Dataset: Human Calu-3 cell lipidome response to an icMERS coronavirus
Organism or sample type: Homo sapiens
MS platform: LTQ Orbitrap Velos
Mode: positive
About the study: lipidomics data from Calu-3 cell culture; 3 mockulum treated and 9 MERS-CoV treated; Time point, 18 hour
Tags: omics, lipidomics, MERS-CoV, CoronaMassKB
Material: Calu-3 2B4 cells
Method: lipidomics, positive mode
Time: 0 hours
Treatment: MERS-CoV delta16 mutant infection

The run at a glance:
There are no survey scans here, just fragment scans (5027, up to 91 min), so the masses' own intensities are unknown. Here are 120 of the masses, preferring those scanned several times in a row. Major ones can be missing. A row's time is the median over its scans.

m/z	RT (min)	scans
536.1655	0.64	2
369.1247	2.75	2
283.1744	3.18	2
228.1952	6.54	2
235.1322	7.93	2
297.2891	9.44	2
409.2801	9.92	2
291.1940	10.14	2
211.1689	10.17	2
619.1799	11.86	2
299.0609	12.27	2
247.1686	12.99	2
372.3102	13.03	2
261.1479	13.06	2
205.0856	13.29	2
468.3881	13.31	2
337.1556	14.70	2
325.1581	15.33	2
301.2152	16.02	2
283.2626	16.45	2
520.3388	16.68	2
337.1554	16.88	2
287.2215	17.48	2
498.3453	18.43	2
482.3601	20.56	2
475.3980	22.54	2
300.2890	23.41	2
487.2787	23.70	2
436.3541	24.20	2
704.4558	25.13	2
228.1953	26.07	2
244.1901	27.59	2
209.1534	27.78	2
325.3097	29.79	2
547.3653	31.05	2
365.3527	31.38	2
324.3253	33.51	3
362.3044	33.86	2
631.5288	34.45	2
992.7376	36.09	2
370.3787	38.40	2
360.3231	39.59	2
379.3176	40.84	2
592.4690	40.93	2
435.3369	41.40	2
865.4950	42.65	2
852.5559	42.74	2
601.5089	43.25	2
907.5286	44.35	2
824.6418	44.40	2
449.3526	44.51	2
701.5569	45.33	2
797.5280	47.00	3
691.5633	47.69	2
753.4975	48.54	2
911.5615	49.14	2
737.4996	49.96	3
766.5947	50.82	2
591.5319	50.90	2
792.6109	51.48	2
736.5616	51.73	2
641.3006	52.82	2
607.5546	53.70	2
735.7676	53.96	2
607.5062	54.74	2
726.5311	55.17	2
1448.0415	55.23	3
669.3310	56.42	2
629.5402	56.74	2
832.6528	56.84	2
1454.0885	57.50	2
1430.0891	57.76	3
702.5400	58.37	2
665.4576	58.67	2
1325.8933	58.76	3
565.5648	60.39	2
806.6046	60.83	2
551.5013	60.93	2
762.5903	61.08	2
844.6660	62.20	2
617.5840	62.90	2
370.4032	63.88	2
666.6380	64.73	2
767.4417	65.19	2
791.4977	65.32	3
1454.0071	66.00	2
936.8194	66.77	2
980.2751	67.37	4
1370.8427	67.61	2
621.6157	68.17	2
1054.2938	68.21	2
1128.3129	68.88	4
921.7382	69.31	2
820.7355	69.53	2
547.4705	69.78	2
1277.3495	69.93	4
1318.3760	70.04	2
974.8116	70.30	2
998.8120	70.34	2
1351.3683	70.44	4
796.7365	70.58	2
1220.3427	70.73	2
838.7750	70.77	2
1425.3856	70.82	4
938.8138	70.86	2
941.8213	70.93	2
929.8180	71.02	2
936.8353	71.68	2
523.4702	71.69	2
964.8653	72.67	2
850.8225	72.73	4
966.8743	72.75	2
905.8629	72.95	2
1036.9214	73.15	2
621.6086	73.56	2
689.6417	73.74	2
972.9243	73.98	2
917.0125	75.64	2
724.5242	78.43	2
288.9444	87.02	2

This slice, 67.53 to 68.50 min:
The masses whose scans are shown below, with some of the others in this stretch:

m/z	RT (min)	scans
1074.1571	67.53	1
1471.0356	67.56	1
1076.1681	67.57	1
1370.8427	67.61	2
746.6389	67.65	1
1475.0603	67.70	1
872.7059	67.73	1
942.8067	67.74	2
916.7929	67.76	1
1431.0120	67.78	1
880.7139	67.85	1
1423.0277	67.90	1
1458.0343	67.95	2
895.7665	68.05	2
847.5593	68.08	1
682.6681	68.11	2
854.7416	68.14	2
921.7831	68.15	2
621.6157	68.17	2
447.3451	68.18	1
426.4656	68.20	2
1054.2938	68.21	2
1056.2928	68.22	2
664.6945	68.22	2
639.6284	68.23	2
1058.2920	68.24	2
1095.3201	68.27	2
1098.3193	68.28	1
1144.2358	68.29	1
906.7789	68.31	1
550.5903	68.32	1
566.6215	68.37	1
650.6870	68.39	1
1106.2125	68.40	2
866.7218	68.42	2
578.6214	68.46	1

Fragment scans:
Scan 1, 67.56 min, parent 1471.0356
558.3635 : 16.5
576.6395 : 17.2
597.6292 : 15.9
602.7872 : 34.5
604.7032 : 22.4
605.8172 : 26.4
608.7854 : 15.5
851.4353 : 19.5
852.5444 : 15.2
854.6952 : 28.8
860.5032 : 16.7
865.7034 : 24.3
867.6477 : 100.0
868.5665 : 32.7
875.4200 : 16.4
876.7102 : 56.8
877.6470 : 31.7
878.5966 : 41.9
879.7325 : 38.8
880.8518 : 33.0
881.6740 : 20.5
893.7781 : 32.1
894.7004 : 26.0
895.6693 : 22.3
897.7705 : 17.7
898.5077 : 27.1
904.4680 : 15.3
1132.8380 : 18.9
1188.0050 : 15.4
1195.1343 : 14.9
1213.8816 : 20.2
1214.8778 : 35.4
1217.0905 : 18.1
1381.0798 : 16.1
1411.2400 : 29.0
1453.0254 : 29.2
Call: Ion formula probably C81H150NO17P2+. Some main peaks are unassigned, so the spectrum may be mixed.

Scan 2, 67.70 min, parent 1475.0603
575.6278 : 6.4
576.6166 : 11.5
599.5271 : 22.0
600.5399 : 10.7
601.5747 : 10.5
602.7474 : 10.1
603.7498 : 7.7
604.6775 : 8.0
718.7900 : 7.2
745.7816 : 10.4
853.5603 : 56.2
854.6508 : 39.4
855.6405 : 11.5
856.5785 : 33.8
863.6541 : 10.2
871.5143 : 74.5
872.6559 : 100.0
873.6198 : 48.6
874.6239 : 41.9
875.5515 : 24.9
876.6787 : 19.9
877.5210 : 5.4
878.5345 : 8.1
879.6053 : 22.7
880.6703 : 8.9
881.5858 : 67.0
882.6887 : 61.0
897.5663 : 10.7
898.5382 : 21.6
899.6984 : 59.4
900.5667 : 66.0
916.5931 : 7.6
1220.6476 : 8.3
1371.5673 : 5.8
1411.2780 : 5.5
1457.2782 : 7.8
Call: Ion formula probably C81H154NO17P2+. A better scan would help confirm this. Some main peaks are unassigned, so the spectrum may be mixed.

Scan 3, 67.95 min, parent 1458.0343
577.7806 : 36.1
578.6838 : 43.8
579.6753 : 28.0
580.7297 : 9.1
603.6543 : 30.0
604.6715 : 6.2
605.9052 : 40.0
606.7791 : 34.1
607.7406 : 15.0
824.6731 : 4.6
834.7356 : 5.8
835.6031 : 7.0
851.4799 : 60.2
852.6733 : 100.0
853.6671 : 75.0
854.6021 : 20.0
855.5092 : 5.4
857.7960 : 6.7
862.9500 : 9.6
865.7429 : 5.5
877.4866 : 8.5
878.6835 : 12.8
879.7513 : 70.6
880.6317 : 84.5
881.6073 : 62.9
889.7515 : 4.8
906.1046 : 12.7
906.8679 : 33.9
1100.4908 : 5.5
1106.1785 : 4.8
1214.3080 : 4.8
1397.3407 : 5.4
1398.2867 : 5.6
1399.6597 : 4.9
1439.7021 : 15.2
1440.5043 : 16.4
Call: Ion formula probably C81H151O17P2+. This ion alone may not settle the call. Some main peaks are unassigned, so the spectrum may be mixed.

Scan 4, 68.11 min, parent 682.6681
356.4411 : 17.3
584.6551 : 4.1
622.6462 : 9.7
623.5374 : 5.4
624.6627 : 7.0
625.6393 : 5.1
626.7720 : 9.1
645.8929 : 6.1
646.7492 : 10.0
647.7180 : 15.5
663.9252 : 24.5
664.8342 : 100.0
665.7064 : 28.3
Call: Ion formula probably C43H88NO4+. A better scan would help confirm this.

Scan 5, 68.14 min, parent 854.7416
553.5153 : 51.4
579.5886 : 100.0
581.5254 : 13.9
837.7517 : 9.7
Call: The ion is C51H100NO8+. A better scan would help confirm this.

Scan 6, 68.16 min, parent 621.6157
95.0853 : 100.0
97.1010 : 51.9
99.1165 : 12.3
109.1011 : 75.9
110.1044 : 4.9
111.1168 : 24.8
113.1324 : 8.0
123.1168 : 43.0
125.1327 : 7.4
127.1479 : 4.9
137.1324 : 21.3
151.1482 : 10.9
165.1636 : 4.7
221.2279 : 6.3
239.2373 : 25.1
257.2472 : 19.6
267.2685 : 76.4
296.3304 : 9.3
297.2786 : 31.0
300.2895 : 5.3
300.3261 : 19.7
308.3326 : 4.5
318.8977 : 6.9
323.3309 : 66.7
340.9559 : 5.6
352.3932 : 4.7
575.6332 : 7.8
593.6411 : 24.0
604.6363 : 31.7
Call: C41H81O3+ fits the precursor's mass; [M+H]+ of C41H80O3. Structure not assigned.
Peak assignments: 95.0853 C7H11+ | 97.1010 C7H13+ | 99.1165 C7H15+ | 109.1011 C8H13+ | 111.1168 C8H15+ | 113.1324 C8H17+ | 123.1168 C9H15+ | 125.1327 C9H17+ | 127.1479 C9H19+ | 137.1324 C10H17+ | 151.1482 C11H19+ | 165.1636 C12H21+ | 239.2373 C16H31O+ | 257.2472 C16H33O2+ | 267.2685 C18H35O+ | 297.2786 C19H37O2+ | 323.3309 C22H43O+

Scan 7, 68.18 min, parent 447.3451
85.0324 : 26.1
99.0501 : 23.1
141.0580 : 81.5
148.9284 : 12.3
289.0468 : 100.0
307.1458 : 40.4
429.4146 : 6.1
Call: Ion formula probably C28H47O4+. A better scan would help confirm this. Some main peaks are unassigned, so the spectrum may be mixed.

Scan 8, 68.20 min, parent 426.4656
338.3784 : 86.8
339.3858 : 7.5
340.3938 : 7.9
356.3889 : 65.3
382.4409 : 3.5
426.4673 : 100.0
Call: The ion is C28H60NO+. Estimated probability 0.98.
Peak assignments: 338.3784 C23H48N+ (C5H12O lost) | 340.3938 C23H50N+ (C5H10O lost) | 356.3889 C23H50NO+ (C5H10 lost) | 382.4409 C26H56N+ (C2H4O lost) | 426.4673 C28H60NO+ precursor

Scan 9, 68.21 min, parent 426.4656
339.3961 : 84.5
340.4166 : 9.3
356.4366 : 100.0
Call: The ion is C28H60NO+. A better scan would help confirm this.

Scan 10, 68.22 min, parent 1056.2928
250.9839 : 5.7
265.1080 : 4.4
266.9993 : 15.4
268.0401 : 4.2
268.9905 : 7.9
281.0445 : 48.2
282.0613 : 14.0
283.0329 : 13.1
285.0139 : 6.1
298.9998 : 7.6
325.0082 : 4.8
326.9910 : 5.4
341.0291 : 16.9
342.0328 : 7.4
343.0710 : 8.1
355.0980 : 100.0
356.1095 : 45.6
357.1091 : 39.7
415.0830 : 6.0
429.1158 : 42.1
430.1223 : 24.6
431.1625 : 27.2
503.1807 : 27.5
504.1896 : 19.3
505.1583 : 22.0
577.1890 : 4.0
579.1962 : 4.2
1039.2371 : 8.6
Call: Reads as siloxane background ion. A better scan would help confirm this. Estimated probability 0.93.

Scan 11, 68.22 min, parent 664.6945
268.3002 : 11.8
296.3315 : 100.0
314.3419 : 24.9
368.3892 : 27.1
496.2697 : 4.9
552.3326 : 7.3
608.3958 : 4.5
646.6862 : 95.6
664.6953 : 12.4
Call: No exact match. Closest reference: Cer 44:0;O2 ([M+H]+ 680.6915), shifted by -15.9949 (-O). Formula C44H89NO2, [M+H]+. Treat the relationship as a lead only.
Peak assignments: 268.3002 C18H38N+ | 296.3315 C20H42N+ | 314.3419 C20H44NO+ | 368.3892 C24H50NO+ | 646.6862 C44H88NO+ (H2O lost) | 664.6953 C44H90NO2+ precursor

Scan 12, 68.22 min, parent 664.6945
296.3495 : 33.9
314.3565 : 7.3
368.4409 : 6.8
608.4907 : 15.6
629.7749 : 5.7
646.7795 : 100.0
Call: The ion is C44H90NO2+. A better scan would help confirm this. Some main peaks are unassigned, so the spectrum may be mixed.

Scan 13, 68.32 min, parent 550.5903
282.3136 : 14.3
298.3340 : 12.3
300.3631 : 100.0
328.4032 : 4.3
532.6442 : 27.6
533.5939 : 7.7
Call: Ion formula probably C37H76NO+. A better scan would help confirm this.

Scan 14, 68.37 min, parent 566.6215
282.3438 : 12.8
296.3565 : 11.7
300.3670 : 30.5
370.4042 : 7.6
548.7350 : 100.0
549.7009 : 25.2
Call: The ion is C38H80NO+. A better scan would help confirm this.

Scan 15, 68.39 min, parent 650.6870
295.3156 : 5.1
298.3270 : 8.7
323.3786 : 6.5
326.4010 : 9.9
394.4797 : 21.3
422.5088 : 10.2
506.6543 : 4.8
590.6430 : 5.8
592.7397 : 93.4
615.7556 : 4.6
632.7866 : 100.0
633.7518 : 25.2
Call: Reads as inorganic or metal-containing ion. Estimated probability 0.65.

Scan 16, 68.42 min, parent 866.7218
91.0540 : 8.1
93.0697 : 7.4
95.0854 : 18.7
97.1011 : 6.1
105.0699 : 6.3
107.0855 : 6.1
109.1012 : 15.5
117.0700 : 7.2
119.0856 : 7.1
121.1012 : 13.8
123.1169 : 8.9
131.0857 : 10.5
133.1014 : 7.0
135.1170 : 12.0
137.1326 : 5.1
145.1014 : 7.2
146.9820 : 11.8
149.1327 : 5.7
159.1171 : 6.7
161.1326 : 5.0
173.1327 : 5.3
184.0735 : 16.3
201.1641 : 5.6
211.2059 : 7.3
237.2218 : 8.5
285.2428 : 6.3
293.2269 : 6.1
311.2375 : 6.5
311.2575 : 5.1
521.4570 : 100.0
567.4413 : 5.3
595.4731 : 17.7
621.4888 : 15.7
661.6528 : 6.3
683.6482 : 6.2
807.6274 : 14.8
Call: Level 3: TG 52:7 | C55H92O6 | [M+NH4]+. Only the total of carbons and double bonds is known.
Peak assignments: 91.0540 C7H7+ | 93.0697 C7H9+ | 95.0854 C7H11+ | 97.1011 C7H13+ | 105.0699 C8H9+ | 107.0855 C8H11+ | 109.1012 C8H13+ | 117.0700 C9H9+ | 119.0856 C9H11+ | 121.1012 C9H13+ | 123.1169 C9H15+ | 131.0857 C10H11+ | 133.1014 C10H13+ | 135.1170 C10H15+ | 137.1326 C10H17+ | 145.1014 C11H13+ | 149.1327 C11H17+ | 159.1171 C12H15+ | 161.1326 C12H17+ | 173.1327 C13H17+ | 201.1641 C15H21+ | 211.2059 C14H27O+ | 237.2218 C16H29O+ | 285.2428 C17H33O3+ | 293.2269 C22H29+ | 311.2375 C22H31O+ | 311.2575 C19H35O3+ | 521.4570 C33H61O4+ | 567.4413 C37H59O4+ | 595.4731 C39H63O4+ | 621.4888 C41H65O4+ | 683.6482 C50H83+

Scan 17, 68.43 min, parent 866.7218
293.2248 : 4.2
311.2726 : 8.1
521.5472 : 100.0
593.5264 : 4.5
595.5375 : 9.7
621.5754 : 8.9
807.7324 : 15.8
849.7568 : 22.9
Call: Ion formula probably C55H96NO6+.

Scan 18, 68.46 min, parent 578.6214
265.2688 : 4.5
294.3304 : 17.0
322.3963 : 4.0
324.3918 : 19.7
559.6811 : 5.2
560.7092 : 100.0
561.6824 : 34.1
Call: Reads as inorganic or metal-containing ion. Estimated probability 0.80.

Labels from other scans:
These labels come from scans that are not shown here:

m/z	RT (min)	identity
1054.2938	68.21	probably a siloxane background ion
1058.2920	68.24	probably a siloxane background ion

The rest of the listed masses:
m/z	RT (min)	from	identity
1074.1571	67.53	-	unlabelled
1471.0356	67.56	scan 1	tentatively C81H150NO17P2+ (the spectrum may be mixed)
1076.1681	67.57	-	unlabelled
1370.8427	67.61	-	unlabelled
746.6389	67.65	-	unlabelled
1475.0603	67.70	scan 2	tentatively C81H154NO17P2+ (the spectrum may be mixed)
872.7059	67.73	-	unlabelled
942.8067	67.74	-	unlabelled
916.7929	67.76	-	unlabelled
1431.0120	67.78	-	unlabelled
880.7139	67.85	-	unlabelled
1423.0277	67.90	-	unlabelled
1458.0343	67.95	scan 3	tentatively C81H151O17P2+ (the spectrum may be mixed)
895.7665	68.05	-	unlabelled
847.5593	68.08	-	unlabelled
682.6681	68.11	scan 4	tentatively C43H88NO4+
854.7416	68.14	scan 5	probably C51H100NO8+
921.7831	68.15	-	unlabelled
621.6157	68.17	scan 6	probably C41H80O3 [M+H]+
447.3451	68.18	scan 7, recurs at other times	tentatively C28H47O4+ (the spectrum may be mixed) (perhaps background, or a peak's tail)
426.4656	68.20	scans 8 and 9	C28H60NO+
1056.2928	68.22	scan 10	probably a siloxane background ion
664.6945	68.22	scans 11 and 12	probably C44H89NO2 [M+H]+
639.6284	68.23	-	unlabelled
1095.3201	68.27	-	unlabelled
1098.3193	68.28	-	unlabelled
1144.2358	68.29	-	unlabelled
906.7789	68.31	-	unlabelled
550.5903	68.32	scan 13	tentatively C37H76NO+
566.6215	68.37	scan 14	probably C38H80NO+
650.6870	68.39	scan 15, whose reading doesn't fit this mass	unlabelled
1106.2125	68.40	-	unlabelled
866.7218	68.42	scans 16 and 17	TG 52:7, C55H92O6 [M+NH4]+
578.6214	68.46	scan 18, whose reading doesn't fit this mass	unlabelled